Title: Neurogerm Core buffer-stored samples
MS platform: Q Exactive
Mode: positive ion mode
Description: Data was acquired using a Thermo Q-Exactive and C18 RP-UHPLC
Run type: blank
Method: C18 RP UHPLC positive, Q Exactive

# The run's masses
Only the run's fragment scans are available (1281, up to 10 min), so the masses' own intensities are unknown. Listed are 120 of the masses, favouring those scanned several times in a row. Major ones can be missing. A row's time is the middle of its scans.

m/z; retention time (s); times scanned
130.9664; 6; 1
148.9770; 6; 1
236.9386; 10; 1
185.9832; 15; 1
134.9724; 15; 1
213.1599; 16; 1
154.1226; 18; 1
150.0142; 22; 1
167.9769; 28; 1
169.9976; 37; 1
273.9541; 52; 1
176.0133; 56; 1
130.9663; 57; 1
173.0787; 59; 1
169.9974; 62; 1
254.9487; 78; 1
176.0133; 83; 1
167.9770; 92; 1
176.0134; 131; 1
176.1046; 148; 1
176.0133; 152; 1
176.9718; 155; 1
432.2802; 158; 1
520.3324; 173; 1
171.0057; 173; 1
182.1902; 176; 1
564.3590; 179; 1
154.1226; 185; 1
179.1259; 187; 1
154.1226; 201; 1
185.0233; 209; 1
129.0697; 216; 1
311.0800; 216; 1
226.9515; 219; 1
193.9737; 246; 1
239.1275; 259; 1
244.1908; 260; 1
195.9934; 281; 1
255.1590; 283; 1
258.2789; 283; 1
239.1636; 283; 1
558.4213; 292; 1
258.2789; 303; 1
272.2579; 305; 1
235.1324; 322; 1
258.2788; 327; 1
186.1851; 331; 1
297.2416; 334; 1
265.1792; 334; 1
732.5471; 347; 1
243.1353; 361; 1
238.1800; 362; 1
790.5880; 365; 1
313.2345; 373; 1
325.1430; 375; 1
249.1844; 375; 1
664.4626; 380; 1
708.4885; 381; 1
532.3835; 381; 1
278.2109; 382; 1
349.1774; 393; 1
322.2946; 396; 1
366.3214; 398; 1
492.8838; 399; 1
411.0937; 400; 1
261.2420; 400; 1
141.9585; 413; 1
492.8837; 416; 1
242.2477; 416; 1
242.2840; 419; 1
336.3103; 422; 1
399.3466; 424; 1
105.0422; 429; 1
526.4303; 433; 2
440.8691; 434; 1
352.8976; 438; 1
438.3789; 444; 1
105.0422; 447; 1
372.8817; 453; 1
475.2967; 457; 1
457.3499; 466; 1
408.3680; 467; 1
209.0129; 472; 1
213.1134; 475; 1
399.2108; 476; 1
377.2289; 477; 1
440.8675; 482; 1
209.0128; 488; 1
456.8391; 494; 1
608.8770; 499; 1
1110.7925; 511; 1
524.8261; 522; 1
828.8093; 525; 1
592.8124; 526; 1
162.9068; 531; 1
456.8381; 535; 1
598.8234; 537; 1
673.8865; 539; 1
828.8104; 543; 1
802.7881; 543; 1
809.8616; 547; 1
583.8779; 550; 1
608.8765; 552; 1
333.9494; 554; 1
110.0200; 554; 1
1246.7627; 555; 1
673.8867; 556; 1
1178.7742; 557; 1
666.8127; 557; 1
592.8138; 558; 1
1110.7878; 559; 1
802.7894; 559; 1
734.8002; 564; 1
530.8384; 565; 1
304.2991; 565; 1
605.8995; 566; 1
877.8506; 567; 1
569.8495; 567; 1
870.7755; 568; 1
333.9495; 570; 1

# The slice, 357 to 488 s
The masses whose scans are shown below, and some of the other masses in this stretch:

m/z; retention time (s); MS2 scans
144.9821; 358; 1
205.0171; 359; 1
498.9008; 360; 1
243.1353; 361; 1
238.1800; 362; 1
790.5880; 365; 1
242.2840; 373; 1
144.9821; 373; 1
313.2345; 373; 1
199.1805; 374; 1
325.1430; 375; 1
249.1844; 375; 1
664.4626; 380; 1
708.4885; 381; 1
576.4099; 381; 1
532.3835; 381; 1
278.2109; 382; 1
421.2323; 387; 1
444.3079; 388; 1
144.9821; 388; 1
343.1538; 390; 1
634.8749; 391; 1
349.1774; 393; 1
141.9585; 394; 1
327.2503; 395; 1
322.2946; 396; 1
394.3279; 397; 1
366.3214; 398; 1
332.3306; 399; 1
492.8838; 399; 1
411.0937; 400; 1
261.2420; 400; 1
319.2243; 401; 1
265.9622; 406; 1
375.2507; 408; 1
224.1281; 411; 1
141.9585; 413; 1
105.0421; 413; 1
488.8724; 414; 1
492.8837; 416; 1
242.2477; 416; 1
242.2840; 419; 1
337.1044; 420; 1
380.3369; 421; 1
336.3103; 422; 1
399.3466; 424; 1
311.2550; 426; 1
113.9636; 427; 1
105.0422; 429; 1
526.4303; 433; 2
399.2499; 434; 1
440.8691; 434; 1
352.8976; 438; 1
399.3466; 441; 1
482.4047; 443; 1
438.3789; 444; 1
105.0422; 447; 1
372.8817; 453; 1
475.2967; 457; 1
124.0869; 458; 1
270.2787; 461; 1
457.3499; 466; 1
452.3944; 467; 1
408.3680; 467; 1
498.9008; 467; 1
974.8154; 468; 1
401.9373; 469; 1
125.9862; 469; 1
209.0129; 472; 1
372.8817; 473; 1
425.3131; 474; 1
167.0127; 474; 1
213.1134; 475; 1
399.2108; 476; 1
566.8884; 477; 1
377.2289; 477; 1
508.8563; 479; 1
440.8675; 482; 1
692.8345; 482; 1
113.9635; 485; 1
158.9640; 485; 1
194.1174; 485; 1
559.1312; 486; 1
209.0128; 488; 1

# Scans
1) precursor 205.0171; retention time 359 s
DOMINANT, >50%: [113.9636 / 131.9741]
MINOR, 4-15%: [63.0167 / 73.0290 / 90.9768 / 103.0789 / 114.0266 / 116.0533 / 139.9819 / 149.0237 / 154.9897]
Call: Reads as inorganic or metal-containing ion.

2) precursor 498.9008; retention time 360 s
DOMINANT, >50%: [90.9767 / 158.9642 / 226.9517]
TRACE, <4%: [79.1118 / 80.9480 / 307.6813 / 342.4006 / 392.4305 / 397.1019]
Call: Reads as salt cluster ion.

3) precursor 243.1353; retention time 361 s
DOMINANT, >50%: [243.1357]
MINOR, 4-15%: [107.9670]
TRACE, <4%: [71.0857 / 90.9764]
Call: Ion formula C14H20NaO2+; adduct and structure open. This ion alone may not settle the call.

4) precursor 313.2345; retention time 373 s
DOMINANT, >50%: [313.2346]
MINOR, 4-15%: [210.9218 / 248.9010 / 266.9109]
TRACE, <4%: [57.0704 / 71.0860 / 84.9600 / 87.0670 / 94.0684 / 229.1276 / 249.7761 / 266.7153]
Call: Ion formula C16H34NaO4+; adduct and structure open. This ion alone may not settle the call.

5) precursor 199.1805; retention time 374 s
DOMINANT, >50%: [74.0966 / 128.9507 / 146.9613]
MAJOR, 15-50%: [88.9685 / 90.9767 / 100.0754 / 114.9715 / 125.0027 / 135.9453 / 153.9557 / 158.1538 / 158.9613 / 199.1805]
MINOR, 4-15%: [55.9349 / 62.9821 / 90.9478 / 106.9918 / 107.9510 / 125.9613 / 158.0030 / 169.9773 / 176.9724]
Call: Best ion formula, uncertain: C11H23N2O+. Much of the strong signal is not assigned to this ion.

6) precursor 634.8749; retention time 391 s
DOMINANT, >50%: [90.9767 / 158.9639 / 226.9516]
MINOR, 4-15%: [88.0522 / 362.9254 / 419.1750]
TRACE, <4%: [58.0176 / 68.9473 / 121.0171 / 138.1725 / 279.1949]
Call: Reads as salt cluster ion.

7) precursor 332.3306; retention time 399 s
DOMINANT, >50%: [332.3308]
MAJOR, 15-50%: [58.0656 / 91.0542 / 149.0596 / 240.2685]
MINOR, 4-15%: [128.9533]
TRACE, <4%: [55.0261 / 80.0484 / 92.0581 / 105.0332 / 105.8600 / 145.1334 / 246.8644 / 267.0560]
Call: Ion formula C23H42N+; adduct and structure open. Class: Benzene and substituted derivatives. This scan alone may not settle the call.
Peak assignments:
  332.3308 = C23H42N+ precursor
  240.2685 = C16H34N+ (loss of C7H8)
  91.0542 = C7H7+
  58.0656 = C3H8N+

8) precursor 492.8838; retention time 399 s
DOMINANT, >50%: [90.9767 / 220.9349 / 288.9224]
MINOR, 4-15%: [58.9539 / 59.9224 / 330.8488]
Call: Reads as inorganic or metal-containing ion.

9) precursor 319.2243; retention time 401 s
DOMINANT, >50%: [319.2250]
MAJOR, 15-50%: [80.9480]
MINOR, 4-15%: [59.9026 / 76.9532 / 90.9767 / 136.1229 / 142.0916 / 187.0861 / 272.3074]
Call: Ion formula C18H32NaO3+; adduct and structure open. This ion alone may not settle the call.

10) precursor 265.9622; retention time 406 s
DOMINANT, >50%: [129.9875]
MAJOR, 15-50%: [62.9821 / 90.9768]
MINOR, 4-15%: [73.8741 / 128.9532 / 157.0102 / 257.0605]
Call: Reads as inorganic or metal-containing ion.

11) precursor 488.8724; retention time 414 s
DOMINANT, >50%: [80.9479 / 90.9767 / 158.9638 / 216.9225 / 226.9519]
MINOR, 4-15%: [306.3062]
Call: Reads as inorganic or metal-containing ion.

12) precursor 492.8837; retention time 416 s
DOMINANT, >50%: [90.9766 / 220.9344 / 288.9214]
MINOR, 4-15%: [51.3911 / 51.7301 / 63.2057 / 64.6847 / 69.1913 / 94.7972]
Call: Reads as inorganic or metal-containing ion.

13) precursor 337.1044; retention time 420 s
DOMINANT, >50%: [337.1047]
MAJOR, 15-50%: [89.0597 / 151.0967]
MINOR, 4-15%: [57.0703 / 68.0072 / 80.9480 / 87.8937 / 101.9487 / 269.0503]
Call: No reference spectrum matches. No formula scored well.

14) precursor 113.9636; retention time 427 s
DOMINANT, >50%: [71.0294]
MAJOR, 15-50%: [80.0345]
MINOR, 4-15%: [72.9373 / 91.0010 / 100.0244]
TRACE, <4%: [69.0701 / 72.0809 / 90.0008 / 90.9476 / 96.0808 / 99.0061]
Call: Probably not a sample metabolite as such: iron adduct ion, FeC2H4NO+. This scan alone may not settle the call.

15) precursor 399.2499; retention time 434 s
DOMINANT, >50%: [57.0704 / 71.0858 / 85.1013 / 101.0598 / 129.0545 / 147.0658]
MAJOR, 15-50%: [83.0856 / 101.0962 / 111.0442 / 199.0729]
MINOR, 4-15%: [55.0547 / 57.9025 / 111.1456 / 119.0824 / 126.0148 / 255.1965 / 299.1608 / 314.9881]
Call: Likely Tri(butoxyethyl)phosphate, CCCCOCCOP(=O)(OCCOCCCC)OCCOCCCC or a close isomer (C18H39O7P, [M+H]+). This scan alone may not settle the call.
Peak assignments:
  299.1608 = C12H28O6P+
  255.1965 = C15H27O3+
  199.0729 = C6H16O5P+
  147.0658 = C6H11O4+
  129.0545 = C6H9O3+
  111.0442 = C6H7O2+
  101.0962 = C6H13O+
  101.0598 = C5H9O2+
  85.1013 = C6H13+
  83.0856 = C6H11+
  71.0858 = C5H11+
  57.0704 = C4H9+
  55.0547 = C4H7+

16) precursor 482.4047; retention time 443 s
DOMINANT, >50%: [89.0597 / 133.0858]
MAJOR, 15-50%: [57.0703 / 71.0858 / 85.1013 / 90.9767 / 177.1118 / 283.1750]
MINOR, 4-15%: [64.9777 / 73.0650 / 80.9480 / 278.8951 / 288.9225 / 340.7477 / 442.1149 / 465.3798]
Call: C25H56NO7+; most likely C25H52O7 as [M+NH4]+. No structure assigned.
Peak assignments:
  465.3798 = C25H53O7+ (loss of NH3)
  283.1750 = C12H27O7+
  85.1013 = C6H13+
  73.0650 = C4H9O+
  71.0858 = C5H11+
  57.0703 = C4H9+
Chance of each structure for C25H52O7 [M+NH4]+:
  CCCCCCCCCCCCCOCCOCCOCCOCCOCCOCCO: 0.29
  CCCCCCCCCCCC(C)OCCOCCOCCOCCOCCOCCO (in silico): 0.06
  not listed: 0.65

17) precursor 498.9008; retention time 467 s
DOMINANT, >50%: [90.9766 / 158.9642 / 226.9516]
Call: Reads as salt cluster ion.

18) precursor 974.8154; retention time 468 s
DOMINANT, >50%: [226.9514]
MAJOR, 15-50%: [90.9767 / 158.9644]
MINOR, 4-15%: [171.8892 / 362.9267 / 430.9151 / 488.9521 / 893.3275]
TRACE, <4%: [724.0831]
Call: Reads as salt cluster ion.

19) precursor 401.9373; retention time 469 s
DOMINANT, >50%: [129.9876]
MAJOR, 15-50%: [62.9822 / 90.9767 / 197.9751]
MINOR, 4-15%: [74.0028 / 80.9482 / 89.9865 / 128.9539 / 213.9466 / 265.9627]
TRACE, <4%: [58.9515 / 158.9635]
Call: Reads as inorganic or metal-containing ion.

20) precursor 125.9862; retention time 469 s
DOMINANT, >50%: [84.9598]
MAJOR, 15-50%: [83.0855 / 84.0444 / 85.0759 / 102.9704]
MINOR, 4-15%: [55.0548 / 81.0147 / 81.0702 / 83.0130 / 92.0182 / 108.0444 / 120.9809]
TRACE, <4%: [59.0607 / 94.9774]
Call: Probably not a sample metabolite as such: calcium adduct ion, CaC3H4NO2+.

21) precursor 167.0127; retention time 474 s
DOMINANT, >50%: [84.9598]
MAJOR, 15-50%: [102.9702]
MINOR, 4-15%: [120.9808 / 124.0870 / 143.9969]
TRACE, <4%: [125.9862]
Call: Probably not a sample metabolite as such: calcium adduct ion, CaC5H7N2O2+.

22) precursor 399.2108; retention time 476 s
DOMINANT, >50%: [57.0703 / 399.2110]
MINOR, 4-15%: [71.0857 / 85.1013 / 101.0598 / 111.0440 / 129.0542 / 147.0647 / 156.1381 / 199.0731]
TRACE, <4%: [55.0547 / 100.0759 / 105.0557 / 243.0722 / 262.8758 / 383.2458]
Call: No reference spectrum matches. No formula scored well.

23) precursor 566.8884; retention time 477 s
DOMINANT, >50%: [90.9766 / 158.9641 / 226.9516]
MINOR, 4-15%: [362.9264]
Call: Reads as salt cluster ion.

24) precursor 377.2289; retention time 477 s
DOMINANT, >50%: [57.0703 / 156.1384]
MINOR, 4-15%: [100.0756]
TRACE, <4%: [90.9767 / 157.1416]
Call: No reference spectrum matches. Candidate ion formulas, none certain: C17H33N2O7+, score 0.17.

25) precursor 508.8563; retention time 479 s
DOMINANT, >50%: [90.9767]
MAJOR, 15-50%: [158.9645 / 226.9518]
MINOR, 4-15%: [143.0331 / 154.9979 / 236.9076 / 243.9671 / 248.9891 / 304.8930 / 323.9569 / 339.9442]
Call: Reads as inorganic or metal-containing ion.

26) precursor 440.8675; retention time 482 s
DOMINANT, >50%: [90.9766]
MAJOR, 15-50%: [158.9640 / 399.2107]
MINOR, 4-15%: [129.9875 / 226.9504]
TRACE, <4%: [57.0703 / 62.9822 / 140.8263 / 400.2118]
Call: Reads as inorganic or metal-containing ion.

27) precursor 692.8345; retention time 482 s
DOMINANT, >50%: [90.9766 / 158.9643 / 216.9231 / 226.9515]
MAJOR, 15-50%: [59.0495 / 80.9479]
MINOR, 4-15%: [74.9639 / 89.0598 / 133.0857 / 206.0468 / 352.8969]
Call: Reads as inorganic or metal-containing ion.

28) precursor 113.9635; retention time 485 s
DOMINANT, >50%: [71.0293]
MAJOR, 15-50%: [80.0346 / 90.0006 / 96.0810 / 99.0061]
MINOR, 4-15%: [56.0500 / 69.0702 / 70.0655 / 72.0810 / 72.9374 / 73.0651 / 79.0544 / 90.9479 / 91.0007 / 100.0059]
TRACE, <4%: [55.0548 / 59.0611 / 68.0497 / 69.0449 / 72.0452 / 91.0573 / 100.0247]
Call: Probably not a sample metabolite as such: iron adduct ion, FeC2H4NO+. This scan alone may not settle the call.

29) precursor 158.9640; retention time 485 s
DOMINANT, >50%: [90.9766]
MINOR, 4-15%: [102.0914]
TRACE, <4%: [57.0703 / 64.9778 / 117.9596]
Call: Reads as salt cluster ion. This scan alone may not settle the call.

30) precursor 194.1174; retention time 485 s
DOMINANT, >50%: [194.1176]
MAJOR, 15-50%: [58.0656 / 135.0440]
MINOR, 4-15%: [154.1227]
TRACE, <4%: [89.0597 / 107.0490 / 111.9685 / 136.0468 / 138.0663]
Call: Tentatively (4-carboxyphenyl)methyl-trimethylazanium, C[N+](C)(C)Cc1ccc(C(=O)O)cc1 (C11H16NO2, [M]+).
Peak assignments:
  194.1176 = C11H16NO2+ precursor
  135.0440 = C8H7O2+ (loss of C3H9N)
  58.0656 = C3H8N+
Chance of each structure for C11H16NO2 [M]+:
  (4-carboxyphenyl)methyl-trimethylazanium, C[N+](C)(C)Cc1ccc(C(=O)O)cc1: 0.56
  (3-carboxyphenyl)methyl-trimethylazanium, C[N+](C)(C)Cc1cccc(C(=O)O)c1: 0.06
  not listed: 0.38

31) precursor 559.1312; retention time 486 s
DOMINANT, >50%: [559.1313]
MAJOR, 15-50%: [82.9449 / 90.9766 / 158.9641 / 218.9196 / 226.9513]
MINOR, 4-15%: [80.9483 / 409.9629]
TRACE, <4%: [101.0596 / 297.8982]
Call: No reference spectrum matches. No formula scored well.

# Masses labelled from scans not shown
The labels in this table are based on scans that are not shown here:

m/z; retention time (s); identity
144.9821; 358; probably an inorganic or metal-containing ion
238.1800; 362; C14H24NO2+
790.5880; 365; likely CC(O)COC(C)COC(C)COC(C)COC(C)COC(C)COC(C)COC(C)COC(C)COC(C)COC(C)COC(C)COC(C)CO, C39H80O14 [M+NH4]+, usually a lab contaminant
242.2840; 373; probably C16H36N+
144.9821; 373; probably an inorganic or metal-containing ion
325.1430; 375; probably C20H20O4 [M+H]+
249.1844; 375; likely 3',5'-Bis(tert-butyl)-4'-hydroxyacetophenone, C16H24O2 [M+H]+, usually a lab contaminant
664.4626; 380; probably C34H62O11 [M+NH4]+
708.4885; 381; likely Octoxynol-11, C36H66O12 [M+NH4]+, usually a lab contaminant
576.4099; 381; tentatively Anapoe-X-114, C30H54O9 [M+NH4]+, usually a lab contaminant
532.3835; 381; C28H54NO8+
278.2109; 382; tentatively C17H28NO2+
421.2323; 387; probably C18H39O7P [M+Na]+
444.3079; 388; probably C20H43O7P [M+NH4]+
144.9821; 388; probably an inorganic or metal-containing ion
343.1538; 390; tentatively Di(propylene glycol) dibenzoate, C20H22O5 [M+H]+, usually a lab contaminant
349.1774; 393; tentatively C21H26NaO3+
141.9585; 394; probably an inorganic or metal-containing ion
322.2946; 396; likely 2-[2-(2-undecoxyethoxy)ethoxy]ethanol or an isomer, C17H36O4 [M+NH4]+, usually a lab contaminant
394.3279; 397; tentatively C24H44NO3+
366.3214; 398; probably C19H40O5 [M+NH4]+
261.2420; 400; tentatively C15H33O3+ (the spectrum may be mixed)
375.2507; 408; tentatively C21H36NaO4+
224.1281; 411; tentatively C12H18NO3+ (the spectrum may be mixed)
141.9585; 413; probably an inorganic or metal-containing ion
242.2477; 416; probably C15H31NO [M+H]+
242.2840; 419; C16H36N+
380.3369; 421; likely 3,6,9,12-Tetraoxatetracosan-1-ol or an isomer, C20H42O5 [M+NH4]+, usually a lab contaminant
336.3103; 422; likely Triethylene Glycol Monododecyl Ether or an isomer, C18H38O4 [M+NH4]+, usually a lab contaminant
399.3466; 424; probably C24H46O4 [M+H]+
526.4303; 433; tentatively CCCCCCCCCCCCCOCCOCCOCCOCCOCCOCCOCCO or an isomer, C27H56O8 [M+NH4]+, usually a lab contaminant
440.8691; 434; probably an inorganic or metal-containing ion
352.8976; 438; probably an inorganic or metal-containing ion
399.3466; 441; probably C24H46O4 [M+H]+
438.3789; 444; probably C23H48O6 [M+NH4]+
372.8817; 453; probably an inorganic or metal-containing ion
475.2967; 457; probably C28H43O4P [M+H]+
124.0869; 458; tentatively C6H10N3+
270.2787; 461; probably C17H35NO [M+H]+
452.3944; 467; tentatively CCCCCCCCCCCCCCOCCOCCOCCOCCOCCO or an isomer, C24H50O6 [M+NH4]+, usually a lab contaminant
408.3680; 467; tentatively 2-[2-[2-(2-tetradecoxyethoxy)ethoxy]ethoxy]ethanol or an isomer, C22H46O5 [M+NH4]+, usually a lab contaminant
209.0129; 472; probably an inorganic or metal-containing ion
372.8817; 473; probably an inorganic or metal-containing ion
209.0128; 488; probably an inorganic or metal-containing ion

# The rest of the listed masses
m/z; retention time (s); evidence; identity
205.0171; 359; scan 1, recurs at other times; probably an inorganic or metal-containing ion (perhaps background, or a peak's tail)
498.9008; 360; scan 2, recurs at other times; probably a salt cluster ion (perhaps background, or a peak's tail)
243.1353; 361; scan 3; probably C14H20NaO2+
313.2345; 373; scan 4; probably C16H34NaO4+
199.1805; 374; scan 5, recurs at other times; tentatively C11H23N2O+ (the spectrum may be mixed) (perhaps background, or a peak's tail)
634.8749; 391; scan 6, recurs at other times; probably a salt cluster ion (perhaps background, or a peak's tail)
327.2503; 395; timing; probably [M+Na]+ of the molecule that gives 322.2946 (likely 2-[2-(2-undecoxyethoxy)ethoxy]ethanol or an isomer), usually a lab contaminant
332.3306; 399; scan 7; probably C23H42N+
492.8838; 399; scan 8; probably an inorganic or metal-containing ion
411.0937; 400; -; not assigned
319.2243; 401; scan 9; probably C18H32NaO3+
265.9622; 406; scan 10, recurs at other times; probably an inorganic or metal-containing ion (perhaps background, or a peak's tail)
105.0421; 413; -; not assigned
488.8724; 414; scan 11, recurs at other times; probably an inorganic or metal-containing ion (perhaps background, or a peak's tail)
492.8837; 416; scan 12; probably an inorganic or metal-containing ion
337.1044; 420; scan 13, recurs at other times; not assigned (perhaps background, or a peak's tail)
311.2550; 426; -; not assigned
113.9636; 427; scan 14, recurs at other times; probably an iron adduct ion (perhaps background, or a peak's tail)
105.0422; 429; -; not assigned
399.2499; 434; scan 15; likely Tri(butoxyethyl)phosphate or an isomer, C18H39O7P [M+H]+, usually a lab contaminant
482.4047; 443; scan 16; probably C25H52O7 [M+NH4]+
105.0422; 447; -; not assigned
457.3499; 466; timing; probably [M+Na]+ of the molecule that gives 452.3944 (tentatively CCCCCCCCCCCCCCOCCOCCOCCOCCOCCO or an isomer), usually a lab contaminant
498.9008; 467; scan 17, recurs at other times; probably a salt cluster ion (perhaps background, or a peak's tail)
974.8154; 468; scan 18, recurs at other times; probably a salt cluster ion (perhaps background, or a peak's tail)
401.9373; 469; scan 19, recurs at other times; probably an inorganic or metal-containing ion (perhaps background, or a peak's tail)
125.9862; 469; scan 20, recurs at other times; probably a calcium adduct ion (perhaps background, or a peak's tail)
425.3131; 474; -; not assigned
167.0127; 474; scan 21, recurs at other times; probably a calcium adduct ion (perhaps background, or a peak's tail)
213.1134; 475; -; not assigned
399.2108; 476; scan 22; not assigned
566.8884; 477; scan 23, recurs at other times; probably a salt cluster ion (perhaps background, or a peak's tail)
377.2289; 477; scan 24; not assigned
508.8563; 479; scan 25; probably an inorganic or metal-containing ion
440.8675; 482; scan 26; probably an inorganic or metal-containing ion
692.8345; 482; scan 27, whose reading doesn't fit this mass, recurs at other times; not assigned (perhaps background, or a peak's tail)
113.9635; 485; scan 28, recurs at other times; probably an iron adduct ion (perhaps background, or a peak's tail)
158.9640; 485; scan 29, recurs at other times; probably a salt cluster ion (perhaps background, or a peak's tail)
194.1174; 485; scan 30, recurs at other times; tentatively (4-carboxyphenyl)methyl-trimethylazanium, C11H16NO2 [M]+, usually a lab contaminant (perhaps background, or a peak's tail)
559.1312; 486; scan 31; not assigned

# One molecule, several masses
- At 396 s, 2 masses probably come from one molecule, likely 2-[2-(2-undecoxyethoxy)ethoxy]ethanol or an isomer (C17H36O4), usually a lab contaminant: 322.2946 [M+NH4]+ and 327.2503 [M+Na]+.
- At 467 s, 2 masses probably come from one molecule, tentatively CCCCCCCCCCCCCCOCCOCCOCCOCCOCCO or an isomer (C24H50O6), usually a lab contaminant: 452.3944 [M+NH4]+ and 457.3499 [M+Na]+.